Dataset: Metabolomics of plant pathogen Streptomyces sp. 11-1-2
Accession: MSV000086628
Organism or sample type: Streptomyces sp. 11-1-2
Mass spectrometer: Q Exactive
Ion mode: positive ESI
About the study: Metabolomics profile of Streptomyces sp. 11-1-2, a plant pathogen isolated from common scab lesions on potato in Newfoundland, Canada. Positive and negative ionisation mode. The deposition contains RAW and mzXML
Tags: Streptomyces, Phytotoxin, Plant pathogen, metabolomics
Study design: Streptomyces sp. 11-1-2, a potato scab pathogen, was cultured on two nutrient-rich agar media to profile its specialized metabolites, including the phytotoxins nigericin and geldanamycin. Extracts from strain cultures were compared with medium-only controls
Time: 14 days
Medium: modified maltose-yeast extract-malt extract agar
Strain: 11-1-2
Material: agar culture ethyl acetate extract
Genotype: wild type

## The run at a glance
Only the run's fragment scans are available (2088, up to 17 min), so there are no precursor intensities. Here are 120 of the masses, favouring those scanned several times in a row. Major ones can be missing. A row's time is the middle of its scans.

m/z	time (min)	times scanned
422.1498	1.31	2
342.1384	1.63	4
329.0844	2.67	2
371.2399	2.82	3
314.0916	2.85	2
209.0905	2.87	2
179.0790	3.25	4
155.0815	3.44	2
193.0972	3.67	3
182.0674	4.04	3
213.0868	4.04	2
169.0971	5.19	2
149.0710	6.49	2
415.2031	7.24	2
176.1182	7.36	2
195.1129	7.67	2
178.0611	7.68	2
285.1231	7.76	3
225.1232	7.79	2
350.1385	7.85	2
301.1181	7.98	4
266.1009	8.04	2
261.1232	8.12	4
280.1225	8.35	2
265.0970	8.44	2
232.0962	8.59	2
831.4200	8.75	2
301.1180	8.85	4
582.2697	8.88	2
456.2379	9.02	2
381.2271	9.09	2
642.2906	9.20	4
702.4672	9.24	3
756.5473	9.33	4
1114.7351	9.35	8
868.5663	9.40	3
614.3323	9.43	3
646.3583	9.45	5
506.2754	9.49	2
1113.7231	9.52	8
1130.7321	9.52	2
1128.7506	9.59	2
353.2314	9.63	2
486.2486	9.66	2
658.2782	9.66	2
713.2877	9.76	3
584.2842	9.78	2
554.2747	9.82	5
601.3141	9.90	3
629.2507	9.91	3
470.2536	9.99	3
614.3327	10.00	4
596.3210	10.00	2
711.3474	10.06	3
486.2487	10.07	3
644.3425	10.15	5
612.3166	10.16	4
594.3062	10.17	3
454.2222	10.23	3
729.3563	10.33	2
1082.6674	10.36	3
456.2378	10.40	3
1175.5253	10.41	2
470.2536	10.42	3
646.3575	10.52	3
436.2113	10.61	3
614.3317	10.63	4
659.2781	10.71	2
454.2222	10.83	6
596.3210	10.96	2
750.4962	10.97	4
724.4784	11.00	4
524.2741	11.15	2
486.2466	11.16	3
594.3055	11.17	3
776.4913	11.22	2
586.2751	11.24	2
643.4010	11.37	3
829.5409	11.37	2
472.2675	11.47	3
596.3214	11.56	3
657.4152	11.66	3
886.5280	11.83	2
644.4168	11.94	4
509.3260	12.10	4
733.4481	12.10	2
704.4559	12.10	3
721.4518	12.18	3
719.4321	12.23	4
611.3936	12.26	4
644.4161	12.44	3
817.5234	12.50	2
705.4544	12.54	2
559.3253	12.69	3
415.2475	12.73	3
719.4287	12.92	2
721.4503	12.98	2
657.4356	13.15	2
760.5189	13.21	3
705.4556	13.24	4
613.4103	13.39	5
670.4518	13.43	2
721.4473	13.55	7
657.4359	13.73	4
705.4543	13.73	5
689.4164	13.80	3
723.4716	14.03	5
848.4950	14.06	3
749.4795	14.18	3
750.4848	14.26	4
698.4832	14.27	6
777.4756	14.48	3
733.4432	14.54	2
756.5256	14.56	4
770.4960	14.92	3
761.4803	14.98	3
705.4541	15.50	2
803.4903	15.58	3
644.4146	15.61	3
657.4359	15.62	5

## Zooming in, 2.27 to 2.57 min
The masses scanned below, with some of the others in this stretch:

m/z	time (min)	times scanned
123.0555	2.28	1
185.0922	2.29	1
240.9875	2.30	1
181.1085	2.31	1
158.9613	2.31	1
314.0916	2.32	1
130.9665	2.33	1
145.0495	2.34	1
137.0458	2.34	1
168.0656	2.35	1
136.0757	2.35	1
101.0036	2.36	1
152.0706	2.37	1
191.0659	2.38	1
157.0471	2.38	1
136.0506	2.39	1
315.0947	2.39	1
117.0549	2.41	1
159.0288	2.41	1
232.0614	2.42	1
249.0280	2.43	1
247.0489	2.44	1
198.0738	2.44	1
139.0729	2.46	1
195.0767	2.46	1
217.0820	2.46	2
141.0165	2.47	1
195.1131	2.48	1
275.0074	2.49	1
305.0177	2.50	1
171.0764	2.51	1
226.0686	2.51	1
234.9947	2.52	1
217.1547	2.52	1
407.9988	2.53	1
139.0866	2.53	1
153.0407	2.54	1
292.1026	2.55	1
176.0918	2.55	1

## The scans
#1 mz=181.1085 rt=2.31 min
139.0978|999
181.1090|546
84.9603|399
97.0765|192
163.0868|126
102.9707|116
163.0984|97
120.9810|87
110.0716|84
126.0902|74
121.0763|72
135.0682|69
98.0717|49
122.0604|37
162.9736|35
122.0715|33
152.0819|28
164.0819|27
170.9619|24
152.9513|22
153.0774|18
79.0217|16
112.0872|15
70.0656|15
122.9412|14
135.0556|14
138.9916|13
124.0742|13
Ion C8H13N4O+, likely [M+H]+ of C8H12N4O; structure open.

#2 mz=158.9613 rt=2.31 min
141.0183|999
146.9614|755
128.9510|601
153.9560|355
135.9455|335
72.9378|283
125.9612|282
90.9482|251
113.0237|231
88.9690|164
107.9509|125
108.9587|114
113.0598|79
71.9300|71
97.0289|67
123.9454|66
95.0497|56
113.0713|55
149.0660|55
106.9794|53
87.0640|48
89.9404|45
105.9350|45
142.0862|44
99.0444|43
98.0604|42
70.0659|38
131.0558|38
Likely salt cluster ion.

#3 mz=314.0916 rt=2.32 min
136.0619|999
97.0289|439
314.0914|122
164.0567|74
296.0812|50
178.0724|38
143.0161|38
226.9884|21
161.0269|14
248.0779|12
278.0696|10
Ion C11H16N5O4S+, likely [M+H]+ of C11H15N5O4S; structure open. Class: 5'-deoxyribonucleosides.

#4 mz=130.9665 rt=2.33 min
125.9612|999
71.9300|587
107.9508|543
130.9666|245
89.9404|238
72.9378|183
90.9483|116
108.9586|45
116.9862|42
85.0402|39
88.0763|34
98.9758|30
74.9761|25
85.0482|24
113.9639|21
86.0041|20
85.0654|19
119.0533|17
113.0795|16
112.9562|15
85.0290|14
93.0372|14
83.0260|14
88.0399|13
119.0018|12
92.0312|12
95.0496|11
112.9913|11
Likely inorganic or metal-containing ion.

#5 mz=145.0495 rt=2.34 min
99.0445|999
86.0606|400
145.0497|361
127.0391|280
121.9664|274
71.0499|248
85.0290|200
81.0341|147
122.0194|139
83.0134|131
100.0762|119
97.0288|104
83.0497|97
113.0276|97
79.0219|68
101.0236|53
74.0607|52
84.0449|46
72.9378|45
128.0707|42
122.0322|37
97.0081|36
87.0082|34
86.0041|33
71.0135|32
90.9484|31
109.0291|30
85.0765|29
Composition C6H9O4+; not identified further.

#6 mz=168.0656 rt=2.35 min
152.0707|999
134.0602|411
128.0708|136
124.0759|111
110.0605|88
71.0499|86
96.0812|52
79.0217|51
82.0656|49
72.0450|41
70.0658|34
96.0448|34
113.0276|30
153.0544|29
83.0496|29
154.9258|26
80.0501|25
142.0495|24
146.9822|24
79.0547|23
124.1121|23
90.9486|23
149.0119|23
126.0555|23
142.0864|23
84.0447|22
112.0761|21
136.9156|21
Losses from the precursor: CO2 to 124.0759. Composition C8H10NO3+; not identified further.

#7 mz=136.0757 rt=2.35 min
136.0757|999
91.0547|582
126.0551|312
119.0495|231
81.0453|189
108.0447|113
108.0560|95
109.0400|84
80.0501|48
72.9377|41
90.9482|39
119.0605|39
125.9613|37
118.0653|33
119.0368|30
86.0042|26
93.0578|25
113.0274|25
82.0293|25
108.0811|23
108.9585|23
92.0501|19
Composition C8H10NO+; not identified further.

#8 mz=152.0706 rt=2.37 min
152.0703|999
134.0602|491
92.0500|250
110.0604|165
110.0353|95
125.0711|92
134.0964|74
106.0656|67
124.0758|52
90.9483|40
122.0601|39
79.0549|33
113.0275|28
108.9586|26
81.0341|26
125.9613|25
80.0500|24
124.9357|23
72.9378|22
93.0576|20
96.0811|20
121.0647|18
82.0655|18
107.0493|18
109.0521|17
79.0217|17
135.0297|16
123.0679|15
Composition C8H10NO2+; not identified further.

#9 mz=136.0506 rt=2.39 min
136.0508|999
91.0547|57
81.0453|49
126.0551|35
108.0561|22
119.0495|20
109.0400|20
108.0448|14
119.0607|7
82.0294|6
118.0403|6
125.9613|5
Losses from the precursor: H2O to 118.0403, HCN to 109.0400, CO to 108.0561. Ion C6H6N3O+, likely [M+H]+ of C6H5N3O; structure open.

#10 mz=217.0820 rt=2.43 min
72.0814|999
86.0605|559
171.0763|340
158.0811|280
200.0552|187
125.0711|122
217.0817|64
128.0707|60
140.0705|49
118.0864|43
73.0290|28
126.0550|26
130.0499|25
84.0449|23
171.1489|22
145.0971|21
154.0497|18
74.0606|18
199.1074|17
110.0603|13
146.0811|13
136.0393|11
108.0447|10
Ion C8H13N2O5+, likely [M+H]+ of C8H12N2O5; structure open.

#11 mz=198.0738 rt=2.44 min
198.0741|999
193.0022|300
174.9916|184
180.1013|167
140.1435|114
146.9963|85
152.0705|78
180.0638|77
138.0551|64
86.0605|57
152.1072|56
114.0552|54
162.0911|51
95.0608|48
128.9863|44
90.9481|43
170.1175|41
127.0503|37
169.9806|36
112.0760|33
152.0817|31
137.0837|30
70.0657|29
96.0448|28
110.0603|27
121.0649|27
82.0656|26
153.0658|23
Losses from the precursor: H2O to 180.0638. Tentative composition C7H13NNaO4+. This spectrum alone may not be enough to confirm it.

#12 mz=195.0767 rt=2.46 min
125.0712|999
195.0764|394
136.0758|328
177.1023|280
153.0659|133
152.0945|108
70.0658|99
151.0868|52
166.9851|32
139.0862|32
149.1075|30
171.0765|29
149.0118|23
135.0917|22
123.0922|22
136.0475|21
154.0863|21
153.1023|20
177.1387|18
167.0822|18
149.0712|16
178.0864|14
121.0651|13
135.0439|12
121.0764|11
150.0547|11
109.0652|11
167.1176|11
Composition C9H11N2O3+; not identified further.
Structure candidates for C9H12N2O4 [M+H-H2O]+, most likely first:
- O=C(O)CC1NC(=O)C2CCCN2C1=O, p=0.45
- other, p=0.55

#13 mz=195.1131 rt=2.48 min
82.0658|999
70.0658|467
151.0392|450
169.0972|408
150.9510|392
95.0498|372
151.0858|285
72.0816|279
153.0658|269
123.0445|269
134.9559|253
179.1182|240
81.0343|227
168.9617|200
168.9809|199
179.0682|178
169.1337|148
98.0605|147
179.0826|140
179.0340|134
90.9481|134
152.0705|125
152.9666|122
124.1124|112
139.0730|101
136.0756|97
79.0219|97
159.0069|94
Losses from the precursor: C3H6 to 153.0658. Ion C10H15N2O2+, likely [M+H]+ of C10H14N2O2; structure open. This scan alone may not settle the call.

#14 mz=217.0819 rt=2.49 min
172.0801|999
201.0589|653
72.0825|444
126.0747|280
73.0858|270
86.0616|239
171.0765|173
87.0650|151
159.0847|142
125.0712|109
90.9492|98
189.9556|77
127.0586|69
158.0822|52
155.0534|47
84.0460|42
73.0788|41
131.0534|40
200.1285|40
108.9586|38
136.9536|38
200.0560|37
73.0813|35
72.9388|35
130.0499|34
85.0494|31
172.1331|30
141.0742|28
Losses from the precursor: CH2O2 to 171.0765. Composition C8H13N2O5+; not identified further. This scan alone may not settle the call. Some main peaks are unassigned, so the spectrum may be mixed.

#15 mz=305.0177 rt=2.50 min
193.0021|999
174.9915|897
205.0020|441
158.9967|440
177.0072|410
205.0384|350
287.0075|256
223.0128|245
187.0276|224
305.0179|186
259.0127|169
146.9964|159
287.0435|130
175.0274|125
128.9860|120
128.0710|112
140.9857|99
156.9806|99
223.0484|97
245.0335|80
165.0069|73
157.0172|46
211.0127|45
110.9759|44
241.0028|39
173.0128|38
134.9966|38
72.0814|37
Likely metal adduct ion.

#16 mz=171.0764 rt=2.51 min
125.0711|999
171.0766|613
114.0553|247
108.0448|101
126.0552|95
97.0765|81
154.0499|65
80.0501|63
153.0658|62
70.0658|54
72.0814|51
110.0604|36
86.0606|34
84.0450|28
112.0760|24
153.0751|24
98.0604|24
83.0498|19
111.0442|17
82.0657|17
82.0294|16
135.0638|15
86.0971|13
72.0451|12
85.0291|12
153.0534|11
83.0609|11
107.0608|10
Composition C7H11N2O3+; not identified further.

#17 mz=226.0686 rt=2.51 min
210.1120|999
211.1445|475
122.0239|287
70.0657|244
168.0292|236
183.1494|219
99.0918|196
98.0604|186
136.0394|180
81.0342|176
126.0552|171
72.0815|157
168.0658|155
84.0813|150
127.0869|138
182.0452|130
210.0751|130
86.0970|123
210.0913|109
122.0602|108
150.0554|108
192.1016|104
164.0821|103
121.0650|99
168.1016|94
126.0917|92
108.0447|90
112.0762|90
Tentative composition C8H13NNaO5+. This ion alone may not settle the call.

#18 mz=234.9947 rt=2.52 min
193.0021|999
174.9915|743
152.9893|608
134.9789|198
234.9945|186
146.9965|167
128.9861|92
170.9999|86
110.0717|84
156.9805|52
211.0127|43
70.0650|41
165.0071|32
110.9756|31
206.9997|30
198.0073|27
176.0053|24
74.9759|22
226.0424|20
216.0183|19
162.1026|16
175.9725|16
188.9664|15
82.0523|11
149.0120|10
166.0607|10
Likely calcium adduct ion: CaC6H11O5S+.

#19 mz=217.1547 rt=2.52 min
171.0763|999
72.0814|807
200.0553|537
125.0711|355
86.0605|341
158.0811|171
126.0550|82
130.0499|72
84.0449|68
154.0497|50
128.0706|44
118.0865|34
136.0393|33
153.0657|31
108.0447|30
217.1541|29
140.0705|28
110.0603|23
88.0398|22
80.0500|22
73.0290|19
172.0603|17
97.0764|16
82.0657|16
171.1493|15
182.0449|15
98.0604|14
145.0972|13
Losses from the precursor: C3H9N to 158.0811. Ion C10H21N2O3+, likely [M+H]+ of C10H20N2O3; structure open. Some main peaks are unassigned, so the spectrum may be mixed.

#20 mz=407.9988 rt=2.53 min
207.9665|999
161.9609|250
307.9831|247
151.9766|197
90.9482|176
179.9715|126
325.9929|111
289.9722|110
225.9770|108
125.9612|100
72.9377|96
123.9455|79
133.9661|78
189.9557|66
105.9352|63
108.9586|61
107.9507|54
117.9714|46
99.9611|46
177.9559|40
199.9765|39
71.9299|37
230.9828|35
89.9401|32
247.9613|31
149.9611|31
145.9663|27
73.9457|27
Likely inorganic or metal-containing ion.

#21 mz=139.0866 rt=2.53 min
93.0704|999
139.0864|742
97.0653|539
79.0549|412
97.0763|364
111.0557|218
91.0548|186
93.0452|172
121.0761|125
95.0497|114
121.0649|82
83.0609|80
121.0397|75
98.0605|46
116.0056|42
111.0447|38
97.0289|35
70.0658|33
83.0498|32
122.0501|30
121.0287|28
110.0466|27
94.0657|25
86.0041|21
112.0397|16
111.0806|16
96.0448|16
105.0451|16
Losses from the precursor: H2O to 121.0761, C2H4 to 111.0557, C2H2O to 97.0763, C2H6O to 93.0452. Composition C7H11N2O+; not identified further.

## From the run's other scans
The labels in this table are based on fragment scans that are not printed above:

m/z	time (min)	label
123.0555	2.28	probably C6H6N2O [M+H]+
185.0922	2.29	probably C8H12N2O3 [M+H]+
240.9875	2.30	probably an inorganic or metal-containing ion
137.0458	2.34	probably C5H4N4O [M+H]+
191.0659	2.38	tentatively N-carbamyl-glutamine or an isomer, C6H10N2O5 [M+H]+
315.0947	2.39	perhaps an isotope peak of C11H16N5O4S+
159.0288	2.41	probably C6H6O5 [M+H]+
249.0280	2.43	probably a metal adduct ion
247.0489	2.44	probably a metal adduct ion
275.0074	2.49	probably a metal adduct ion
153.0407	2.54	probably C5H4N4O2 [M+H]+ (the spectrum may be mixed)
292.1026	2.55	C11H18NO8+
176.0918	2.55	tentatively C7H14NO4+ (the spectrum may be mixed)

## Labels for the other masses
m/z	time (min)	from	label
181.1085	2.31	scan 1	probably C8H12N4O [M+H]+
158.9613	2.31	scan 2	probably a salt cluster ion
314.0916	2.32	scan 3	probably C11H15N5O4S [M+H]+
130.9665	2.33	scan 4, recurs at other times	probably an inorganic or metal-containing ion (perhaps background, or a peak's tail)
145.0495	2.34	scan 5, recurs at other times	C6H9O4+ (perhaps background, or a peak's tail)
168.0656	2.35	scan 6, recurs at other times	probably C8H10NO3+ (perhaps background, or a peak's tail)
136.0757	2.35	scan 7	C8H10NO+
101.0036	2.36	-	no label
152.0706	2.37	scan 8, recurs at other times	C8H10NO2+ (perhaps background, or a peak's tail)
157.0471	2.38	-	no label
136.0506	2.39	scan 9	probably C6H5N3O [M+H]+
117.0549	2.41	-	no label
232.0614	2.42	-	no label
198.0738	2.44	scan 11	tentatively C7H13NNaO4+
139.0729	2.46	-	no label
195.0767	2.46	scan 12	C9H11N2O3+
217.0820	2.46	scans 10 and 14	probably C8H12N2O5 [M+H]+
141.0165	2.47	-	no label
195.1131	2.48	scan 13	probably C10H14N2O2 [M+H]+
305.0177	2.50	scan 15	probably a metal adduct ion
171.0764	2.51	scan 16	C7H11N2O3+
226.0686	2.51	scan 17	tentatively C8H13NNaO5+
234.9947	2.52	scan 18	probably a calcium adduct ion
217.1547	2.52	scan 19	probably C10H20N2O3 [M+H]+ (the spectrum may be mixed)
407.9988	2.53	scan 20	probably an inorganic or metal-containing ion
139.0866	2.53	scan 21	C7H11N2O+